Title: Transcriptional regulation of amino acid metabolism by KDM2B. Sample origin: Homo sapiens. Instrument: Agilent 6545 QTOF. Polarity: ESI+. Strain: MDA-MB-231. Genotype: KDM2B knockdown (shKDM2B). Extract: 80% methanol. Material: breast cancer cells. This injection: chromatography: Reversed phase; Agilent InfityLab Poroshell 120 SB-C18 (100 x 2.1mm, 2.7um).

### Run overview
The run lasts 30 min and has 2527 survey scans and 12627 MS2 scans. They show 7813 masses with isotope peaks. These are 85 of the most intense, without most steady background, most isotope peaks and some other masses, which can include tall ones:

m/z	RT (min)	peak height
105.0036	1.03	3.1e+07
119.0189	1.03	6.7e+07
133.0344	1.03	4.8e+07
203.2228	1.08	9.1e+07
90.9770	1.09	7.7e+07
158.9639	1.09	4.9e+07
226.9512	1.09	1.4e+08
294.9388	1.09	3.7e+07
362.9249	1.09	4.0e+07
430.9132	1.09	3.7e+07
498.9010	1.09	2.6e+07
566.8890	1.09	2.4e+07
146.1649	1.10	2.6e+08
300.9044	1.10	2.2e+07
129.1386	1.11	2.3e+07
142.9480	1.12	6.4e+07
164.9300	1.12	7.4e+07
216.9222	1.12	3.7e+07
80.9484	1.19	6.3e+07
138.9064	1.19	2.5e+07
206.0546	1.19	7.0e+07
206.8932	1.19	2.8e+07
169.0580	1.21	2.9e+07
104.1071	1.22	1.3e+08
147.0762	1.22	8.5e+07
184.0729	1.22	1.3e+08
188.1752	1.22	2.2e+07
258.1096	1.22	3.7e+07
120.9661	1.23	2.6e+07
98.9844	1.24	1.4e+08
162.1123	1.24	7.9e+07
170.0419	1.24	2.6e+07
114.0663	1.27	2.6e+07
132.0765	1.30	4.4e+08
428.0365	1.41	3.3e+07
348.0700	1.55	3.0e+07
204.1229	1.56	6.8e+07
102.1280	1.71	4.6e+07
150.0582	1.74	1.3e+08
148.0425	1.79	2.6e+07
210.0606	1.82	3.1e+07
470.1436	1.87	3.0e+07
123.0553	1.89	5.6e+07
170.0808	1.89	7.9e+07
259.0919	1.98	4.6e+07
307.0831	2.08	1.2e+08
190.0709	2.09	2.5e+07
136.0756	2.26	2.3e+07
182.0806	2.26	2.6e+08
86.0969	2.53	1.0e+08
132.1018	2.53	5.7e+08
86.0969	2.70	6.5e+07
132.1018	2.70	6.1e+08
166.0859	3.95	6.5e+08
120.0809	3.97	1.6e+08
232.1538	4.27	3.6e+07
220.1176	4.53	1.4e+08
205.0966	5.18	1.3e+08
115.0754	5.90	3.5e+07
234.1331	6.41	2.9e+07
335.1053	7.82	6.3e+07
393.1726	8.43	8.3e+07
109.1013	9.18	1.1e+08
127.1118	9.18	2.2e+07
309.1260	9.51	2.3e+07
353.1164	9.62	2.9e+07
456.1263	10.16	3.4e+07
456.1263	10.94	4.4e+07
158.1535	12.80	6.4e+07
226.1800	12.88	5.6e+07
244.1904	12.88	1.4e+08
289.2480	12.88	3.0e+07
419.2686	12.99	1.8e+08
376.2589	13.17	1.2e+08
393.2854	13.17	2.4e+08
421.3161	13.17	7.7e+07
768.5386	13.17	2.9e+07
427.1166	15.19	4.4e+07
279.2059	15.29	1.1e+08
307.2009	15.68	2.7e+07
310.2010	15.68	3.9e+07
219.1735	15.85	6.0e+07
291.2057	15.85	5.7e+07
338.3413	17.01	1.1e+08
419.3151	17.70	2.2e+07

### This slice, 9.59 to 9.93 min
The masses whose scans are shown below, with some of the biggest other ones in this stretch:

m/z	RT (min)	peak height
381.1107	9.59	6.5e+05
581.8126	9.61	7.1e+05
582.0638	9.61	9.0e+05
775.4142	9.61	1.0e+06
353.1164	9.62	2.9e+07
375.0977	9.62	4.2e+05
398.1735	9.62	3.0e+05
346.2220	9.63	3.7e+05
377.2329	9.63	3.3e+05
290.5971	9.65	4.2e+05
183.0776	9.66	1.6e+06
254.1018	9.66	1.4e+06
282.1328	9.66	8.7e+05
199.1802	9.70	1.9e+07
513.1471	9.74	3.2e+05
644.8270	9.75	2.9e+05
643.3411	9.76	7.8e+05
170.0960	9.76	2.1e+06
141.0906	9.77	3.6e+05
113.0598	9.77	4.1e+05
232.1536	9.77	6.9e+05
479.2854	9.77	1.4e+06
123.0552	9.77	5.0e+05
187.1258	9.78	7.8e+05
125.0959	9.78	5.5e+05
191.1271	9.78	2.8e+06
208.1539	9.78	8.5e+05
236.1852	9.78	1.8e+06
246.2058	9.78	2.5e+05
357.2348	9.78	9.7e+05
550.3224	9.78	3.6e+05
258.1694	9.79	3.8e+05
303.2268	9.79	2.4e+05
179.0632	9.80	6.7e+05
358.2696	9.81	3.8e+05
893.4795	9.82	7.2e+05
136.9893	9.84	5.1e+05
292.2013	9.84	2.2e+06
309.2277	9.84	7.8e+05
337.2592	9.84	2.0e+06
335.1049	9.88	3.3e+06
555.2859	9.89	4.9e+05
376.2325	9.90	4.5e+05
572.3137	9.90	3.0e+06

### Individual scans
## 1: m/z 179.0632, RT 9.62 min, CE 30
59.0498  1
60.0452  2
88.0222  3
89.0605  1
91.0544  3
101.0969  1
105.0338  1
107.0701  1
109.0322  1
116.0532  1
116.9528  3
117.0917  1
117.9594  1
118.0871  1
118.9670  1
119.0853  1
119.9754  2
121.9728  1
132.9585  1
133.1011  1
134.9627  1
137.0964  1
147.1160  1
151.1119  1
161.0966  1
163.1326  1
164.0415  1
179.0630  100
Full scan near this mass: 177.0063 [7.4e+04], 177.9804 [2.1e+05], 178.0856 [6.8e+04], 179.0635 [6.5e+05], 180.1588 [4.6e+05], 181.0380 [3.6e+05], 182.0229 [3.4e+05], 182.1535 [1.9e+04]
By mass alone: 118.0871 C5H12NO2+, 117.0917 C6H13O2+, 101.0969 C6H13O+, 91.0544 C7H7+.

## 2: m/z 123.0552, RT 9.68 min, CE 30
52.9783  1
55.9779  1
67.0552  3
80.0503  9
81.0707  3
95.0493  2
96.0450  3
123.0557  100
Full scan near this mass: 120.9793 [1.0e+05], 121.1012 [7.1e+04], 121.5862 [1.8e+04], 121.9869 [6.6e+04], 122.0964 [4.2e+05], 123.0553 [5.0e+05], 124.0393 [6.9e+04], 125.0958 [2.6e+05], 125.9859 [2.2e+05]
[M+H]+ of C6H6N2O; a weak lead is Nicotinamide, NC(=O)c1cccnc1 or something close to it. Likely class: Pyridines and derivatives.
Candidates for C6H6N2O [M+H]+, with the chance of each:
  Nicotinamide, NC(=O)c1cccnc1 40%
  not listed 60%
Assigned peaks:
  67.0552 C5H7+
  80.0503 C5H6N+
  96.0450 C5H6NO+
  123.0557 C6H7N2O+ (precursor)

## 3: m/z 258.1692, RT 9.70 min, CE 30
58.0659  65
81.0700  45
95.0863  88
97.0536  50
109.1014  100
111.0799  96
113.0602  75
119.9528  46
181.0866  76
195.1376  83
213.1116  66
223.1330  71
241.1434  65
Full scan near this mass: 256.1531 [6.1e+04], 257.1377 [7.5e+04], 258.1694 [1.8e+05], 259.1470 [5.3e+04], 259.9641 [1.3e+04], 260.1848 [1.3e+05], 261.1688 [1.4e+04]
The ion is C13H24NO4+. This scan alone may not settle the call.
Assigned peaks:
  81.0700 C6H9+
  95.0863 C7H11+
  109.1014 C8H13+
  111.0799 C7H11O+
  113.0602 C6H9O2+
  181.0866 C10H13O3+
  223.1330 C13H19O3+
  241.1434 C13H21O4+

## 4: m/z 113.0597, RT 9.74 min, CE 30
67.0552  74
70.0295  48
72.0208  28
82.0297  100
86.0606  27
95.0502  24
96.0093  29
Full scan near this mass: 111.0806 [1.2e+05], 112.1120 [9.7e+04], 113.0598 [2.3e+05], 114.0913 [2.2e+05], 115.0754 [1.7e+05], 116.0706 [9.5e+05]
C6H9O2+; most likely C6H8O2 as [M+H]+. No structure assigned.

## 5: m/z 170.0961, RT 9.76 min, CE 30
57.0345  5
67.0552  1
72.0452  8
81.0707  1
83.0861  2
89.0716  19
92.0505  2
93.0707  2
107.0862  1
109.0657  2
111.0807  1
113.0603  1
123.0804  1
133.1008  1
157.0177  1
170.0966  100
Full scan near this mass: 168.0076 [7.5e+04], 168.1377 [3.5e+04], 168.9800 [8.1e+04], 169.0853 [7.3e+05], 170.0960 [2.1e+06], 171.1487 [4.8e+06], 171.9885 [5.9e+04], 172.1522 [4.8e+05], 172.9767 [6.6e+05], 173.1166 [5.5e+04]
The ion is C12H12N+.

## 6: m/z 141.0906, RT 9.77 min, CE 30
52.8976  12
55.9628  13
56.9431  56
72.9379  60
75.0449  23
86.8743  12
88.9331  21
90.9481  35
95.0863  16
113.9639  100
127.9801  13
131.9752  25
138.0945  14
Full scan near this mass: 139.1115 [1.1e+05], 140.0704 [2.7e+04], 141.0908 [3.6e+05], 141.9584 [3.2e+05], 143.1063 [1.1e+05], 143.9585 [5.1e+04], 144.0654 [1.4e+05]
C8H13O2+; most likely C8H12O2 as [M+H]+. No structure assigned. Much of the strong signal is not assigned to this ion.

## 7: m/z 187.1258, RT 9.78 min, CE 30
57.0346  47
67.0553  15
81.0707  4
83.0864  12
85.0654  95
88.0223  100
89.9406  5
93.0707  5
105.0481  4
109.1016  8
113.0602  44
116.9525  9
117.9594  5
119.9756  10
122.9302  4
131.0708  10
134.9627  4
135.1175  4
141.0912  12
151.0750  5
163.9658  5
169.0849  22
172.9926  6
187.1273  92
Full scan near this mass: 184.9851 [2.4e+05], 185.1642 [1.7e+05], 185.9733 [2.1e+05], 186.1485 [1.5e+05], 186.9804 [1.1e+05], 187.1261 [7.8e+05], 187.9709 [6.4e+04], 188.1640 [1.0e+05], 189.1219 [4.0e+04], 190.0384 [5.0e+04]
Ion formula probably C9H19N2S+. Much of the strong signal is not assigned to this ion.

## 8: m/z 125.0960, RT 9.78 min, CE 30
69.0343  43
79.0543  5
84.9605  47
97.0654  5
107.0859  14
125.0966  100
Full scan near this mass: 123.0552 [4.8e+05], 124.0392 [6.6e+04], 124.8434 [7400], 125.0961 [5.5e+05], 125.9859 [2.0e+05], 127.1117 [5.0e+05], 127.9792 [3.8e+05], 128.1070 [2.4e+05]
C8H13O+; most likely C8H12O as [M+H]+. No structure assigned.
Candidates for C8H12O [M+H]+, with the chance of each:
  3,6-dimethylcyclohex-2-en-1-one, CC1=CC(=O)C(C)CC1 11%
  2,4-dimethylhexa-1,5-dien-3-one, C=CC(C)C(=O)C(=C)C 4%
  2-methylhepta-2,5-dien-4-one, CC=CC(=O)C=C(C)C 4%
  not listed 81%
Assigned peaks:
  69.0343 C4H5O+
  79.0543 C6H7+
  97.0654 C6H9O+
  107.0859 C8H11+
  125.0966 C8H13O+ (precursor)

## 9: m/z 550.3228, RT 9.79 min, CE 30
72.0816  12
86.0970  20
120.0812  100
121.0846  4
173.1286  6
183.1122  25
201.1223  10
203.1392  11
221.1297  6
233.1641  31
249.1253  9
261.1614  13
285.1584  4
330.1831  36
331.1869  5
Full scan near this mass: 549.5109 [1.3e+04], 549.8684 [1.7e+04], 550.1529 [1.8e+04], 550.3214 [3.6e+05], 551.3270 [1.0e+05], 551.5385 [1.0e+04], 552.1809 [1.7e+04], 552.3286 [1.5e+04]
Ion formula probably C27H44N5O7+. The call may need more than this one scan.
Assigned peaks:
  72.0816 C4H10N+
  86.0970 C5H12N+
  120.0812 C8H10N+
  173.1286 C8H17N2O2+
  183.1122 C7H13N5O+•
  203.1392 C9H19N2O3+
  221.1297 C12H17N2O2+
  233.1641 C12H19N5+•
  249.1253 C13H17N2O3+
  261.1614 C15H21N2O2+
  330.1831 C18H24N3O3+

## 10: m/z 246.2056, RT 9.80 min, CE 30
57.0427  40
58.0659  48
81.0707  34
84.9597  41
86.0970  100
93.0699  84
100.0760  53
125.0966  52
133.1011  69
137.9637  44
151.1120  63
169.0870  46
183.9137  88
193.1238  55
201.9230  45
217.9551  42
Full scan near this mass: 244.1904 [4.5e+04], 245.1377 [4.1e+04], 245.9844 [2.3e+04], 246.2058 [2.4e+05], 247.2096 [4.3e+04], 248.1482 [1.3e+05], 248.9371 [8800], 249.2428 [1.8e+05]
Ion formula probably C13H28NO3+.
Assigned peaks:
  58.0659 C3H8N+
  81.0707 C6H9+
  86.0970 C5H12N+
  93.0699 C7H9+
  100.0760 C5H10NO+
  125.0966 C8H13O+
  133.1011 C10H13+
  151.1120 C10H15O+

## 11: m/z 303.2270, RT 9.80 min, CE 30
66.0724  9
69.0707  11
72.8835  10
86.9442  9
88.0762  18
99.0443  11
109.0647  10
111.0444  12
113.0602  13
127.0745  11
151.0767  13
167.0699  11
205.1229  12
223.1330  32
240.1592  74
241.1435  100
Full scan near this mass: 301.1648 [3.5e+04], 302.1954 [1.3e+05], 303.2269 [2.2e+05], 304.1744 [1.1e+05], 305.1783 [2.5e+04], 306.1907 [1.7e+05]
By mass alone: 113.0602 C6H9O2+, 99.0443 C5H7O2+, 88.0762 C4H10NO+, 69.0707 C5H9+. Candidate ion formulas, none certain: C15H31N2O4+ 0.28.

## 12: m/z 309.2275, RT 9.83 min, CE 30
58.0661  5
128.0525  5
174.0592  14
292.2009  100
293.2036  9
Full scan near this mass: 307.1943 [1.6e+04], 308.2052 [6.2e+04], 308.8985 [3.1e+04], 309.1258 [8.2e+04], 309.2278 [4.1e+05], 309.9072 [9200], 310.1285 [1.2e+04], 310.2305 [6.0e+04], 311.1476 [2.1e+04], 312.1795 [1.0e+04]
The ion is C16H29N4O2+. Another ion of the same compound would help confirm this.

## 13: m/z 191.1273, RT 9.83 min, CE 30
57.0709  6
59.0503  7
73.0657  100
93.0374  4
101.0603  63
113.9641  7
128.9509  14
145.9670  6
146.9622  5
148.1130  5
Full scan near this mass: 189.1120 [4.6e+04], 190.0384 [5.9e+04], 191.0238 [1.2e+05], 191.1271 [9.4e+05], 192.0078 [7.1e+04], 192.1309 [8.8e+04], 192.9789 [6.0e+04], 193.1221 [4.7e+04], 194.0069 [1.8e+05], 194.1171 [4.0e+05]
C9H19O4+; most likely C9H18O4 as [M+H]+. No structure assigned.
Assigned peaks:
  57.0709 C4H9+
  59.0503 C3H7O+
  73.0657 C4H9O+
  101.0603 C5H9O2+

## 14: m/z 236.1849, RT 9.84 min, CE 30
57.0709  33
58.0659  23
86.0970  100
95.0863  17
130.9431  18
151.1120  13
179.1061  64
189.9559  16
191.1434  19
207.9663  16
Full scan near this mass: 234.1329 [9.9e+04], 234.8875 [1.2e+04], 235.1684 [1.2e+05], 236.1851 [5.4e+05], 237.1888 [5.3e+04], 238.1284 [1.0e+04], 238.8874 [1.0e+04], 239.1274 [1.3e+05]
The ion is C11H26NO4+.
Assigned peaks:
  57.0709 C4H9+
  95.0863 C7H11+
  151.1120 C10H15O+

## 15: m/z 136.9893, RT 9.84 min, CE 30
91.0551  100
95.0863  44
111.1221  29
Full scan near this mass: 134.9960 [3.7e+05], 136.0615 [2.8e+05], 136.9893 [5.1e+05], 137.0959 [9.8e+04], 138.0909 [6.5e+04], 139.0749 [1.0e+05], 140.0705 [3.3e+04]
Probably not a sample metabolite as such: iron adduct ion, FeC2H9O3+. This scan alone may not settle the call.

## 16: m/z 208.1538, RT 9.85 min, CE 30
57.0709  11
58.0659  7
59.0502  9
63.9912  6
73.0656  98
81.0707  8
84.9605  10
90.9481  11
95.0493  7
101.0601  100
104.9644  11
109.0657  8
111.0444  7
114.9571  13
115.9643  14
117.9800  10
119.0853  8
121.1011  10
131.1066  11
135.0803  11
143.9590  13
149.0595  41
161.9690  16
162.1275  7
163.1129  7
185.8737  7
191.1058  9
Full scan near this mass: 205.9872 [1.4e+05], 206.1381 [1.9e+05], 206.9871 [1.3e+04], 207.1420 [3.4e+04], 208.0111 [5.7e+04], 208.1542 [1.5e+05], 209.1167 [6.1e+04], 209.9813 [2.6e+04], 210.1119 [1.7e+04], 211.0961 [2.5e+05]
Comes out with scan 13, and together they fit one molecule, C9H18O4, as [M+H]+ there and [M+NH4]+ here. So this ion is probably C9H22NO4+.
Candidates for C9H18O4 [M+NH4]+, with the chance of each:
  1-(1-methoxypropan-2-yloxy)propan-2-yl acetate, COCC(C)OCC(C)OC(C)=O 24%
  2-(1-methoxypropan-2-yloxy)propyl acetate, COCC(C)OC(C)COC(C)=O 5%
  2-(2-methoxypropoxy)propyl acetate, COC(C)COC(C)COC(C)=O 5%
  not listed 66%
Assigned peaks:
  57.0709 C4H9+
  59.0502 C3H7O+
  73.0656 C4H9O+
  81.0707 C6H9+
  95.0493 C6H7O+
  101.0601 C5H9O2+
  109.0657 C7H9O+
  111.0444 C6H7O2+
  119.0853 C9H11+
  131.1066 C7H15O2+

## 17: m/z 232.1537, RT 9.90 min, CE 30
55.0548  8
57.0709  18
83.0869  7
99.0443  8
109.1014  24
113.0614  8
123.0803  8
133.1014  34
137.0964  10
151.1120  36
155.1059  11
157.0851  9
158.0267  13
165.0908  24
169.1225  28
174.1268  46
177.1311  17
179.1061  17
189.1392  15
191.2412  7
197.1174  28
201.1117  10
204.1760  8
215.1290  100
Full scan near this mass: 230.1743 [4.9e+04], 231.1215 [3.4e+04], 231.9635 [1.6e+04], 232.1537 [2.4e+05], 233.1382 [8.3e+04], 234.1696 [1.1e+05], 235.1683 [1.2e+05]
C11H22NO4+; most likely C11H18O4 as [M+NH4]+. No structure assigned.
Assigned peaks:
  55.0548 C4H7+
  57.0709 C4H9+
  99.0443 C5H7O2+
  109.1014 C8H13+
  123.0803 C8H11O+
  133.1014 C10H13+
  137.0964 C9H13O+
  151.1120 C10H15O+
  165.0908 C10H13O2+
  169.1225 C10H17O2+
  197.1174 C11H17O3+
  215.1290 C11H19O4+

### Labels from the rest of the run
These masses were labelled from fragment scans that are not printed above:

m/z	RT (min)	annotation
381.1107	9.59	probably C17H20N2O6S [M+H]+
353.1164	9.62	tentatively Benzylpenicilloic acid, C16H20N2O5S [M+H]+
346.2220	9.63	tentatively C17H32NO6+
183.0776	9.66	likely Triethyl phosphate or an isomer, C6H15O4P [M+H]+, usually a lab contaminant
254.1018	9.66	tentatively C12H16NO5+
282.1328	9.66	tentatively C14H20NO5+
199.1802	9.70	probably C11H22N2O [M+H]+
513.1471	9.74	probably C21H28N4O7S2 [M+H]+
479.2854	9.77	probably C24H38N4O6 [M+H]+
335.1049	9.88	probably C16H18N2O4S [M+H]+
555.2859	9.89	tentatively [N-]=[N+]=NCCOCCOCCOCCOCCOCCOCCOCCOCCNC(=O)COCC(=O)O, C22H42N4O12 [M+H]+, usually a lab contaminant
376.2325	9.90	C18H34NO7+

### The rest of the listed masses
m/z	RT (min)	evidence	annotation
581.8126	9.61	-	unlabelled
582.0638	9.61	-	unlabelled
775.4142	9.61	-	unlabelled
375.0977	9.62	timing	probably [M+Na]+ of the molecule that gives 353.1164 (tentatively Benzylpenicilloic acid)
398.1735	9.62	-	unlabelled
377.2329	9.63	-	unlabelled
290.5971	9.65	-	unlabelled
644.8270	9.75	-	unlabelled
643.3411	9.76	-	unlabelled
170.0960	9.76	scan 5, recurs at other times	probably C12H12N+ (perhaps background, or a peak's tail)
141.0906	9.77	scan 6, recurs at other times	probably C8H12O2 [M+H]+ (the spectrum may be mixed) (perhaps background, or a peak's tail)
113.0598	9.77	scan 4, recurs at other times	probably C6H8O2 [M+H]+ (perhaps background, or a peak's tail)
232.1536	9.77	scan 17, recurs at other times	probably C11H18O4 [M+NH4]+ (perhaps background, or a peak's tail)
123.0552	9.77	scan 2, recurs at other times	tentatively Nicotinamide or an isomer, C6H6N2O [M+H]+ (perhaps background, or a peak's tail)
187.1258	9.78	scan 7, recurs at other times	tentatively C9H19N2S+ (the spectrum may be mixed) (perhaps background, or a peak's tail)
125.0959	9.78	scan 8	probably C8H12O [M+H]+
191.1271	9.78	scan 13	probably C9H18O4 [M+H]+
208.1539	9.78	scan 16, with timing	probably [M+NH4]+ of the molecule that gives 191.1271 (C9H18O4)
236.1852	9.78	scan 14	C11H26NO4+
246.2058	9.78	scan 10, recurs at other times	tentatively C13H28NO3+ (perhaps background, or a peak's tail)
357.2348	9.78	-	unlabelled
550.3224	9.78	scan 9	tentatively C27H44N5O7+
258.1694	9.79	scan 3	probably C13H24NO4+
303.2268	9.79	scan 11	unlabelled
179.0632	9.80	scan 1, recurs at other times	unlabelled (perhaps background, or a peak's tail)
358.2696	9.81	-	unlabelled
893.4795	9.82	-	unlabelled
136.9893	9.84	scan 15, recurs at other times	probably an iron adduct ion (perhaps background, or a peak's tail)
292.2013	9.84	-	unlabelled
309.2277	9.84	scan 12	probably C16H29N4O2+
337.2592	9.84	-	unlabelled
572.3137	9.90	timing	probably [M+NH4]+ of the molecule that gives 555.2859 (C22H42N4O12), usually a lab contaminant

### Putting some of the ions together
- At 9.62 min, 2 masses probably come from one molecule, tentatively Benzylpenicilloic acid (C16H20N2O5S): 353.1164 [M+H]+ and 375.0977 [M+Na]+.
- At 9.78 min, 2 masses probably come from one molecule, C9H18O4: 191.1271 [M+H]+ and 208.1539 [M+NH4]+.
- At 9.89 min, 2 masses probably come from one molecule, tentatively [N-]=[N+]=NCCOCCOCCOCCOCCOCCOCCOCCOCCNC(=O)COCC(=O)O (C22H42N4O12), usually a lab contaminant: 555.2859 [M+H]+ and 572.3137 [M+NH4]+.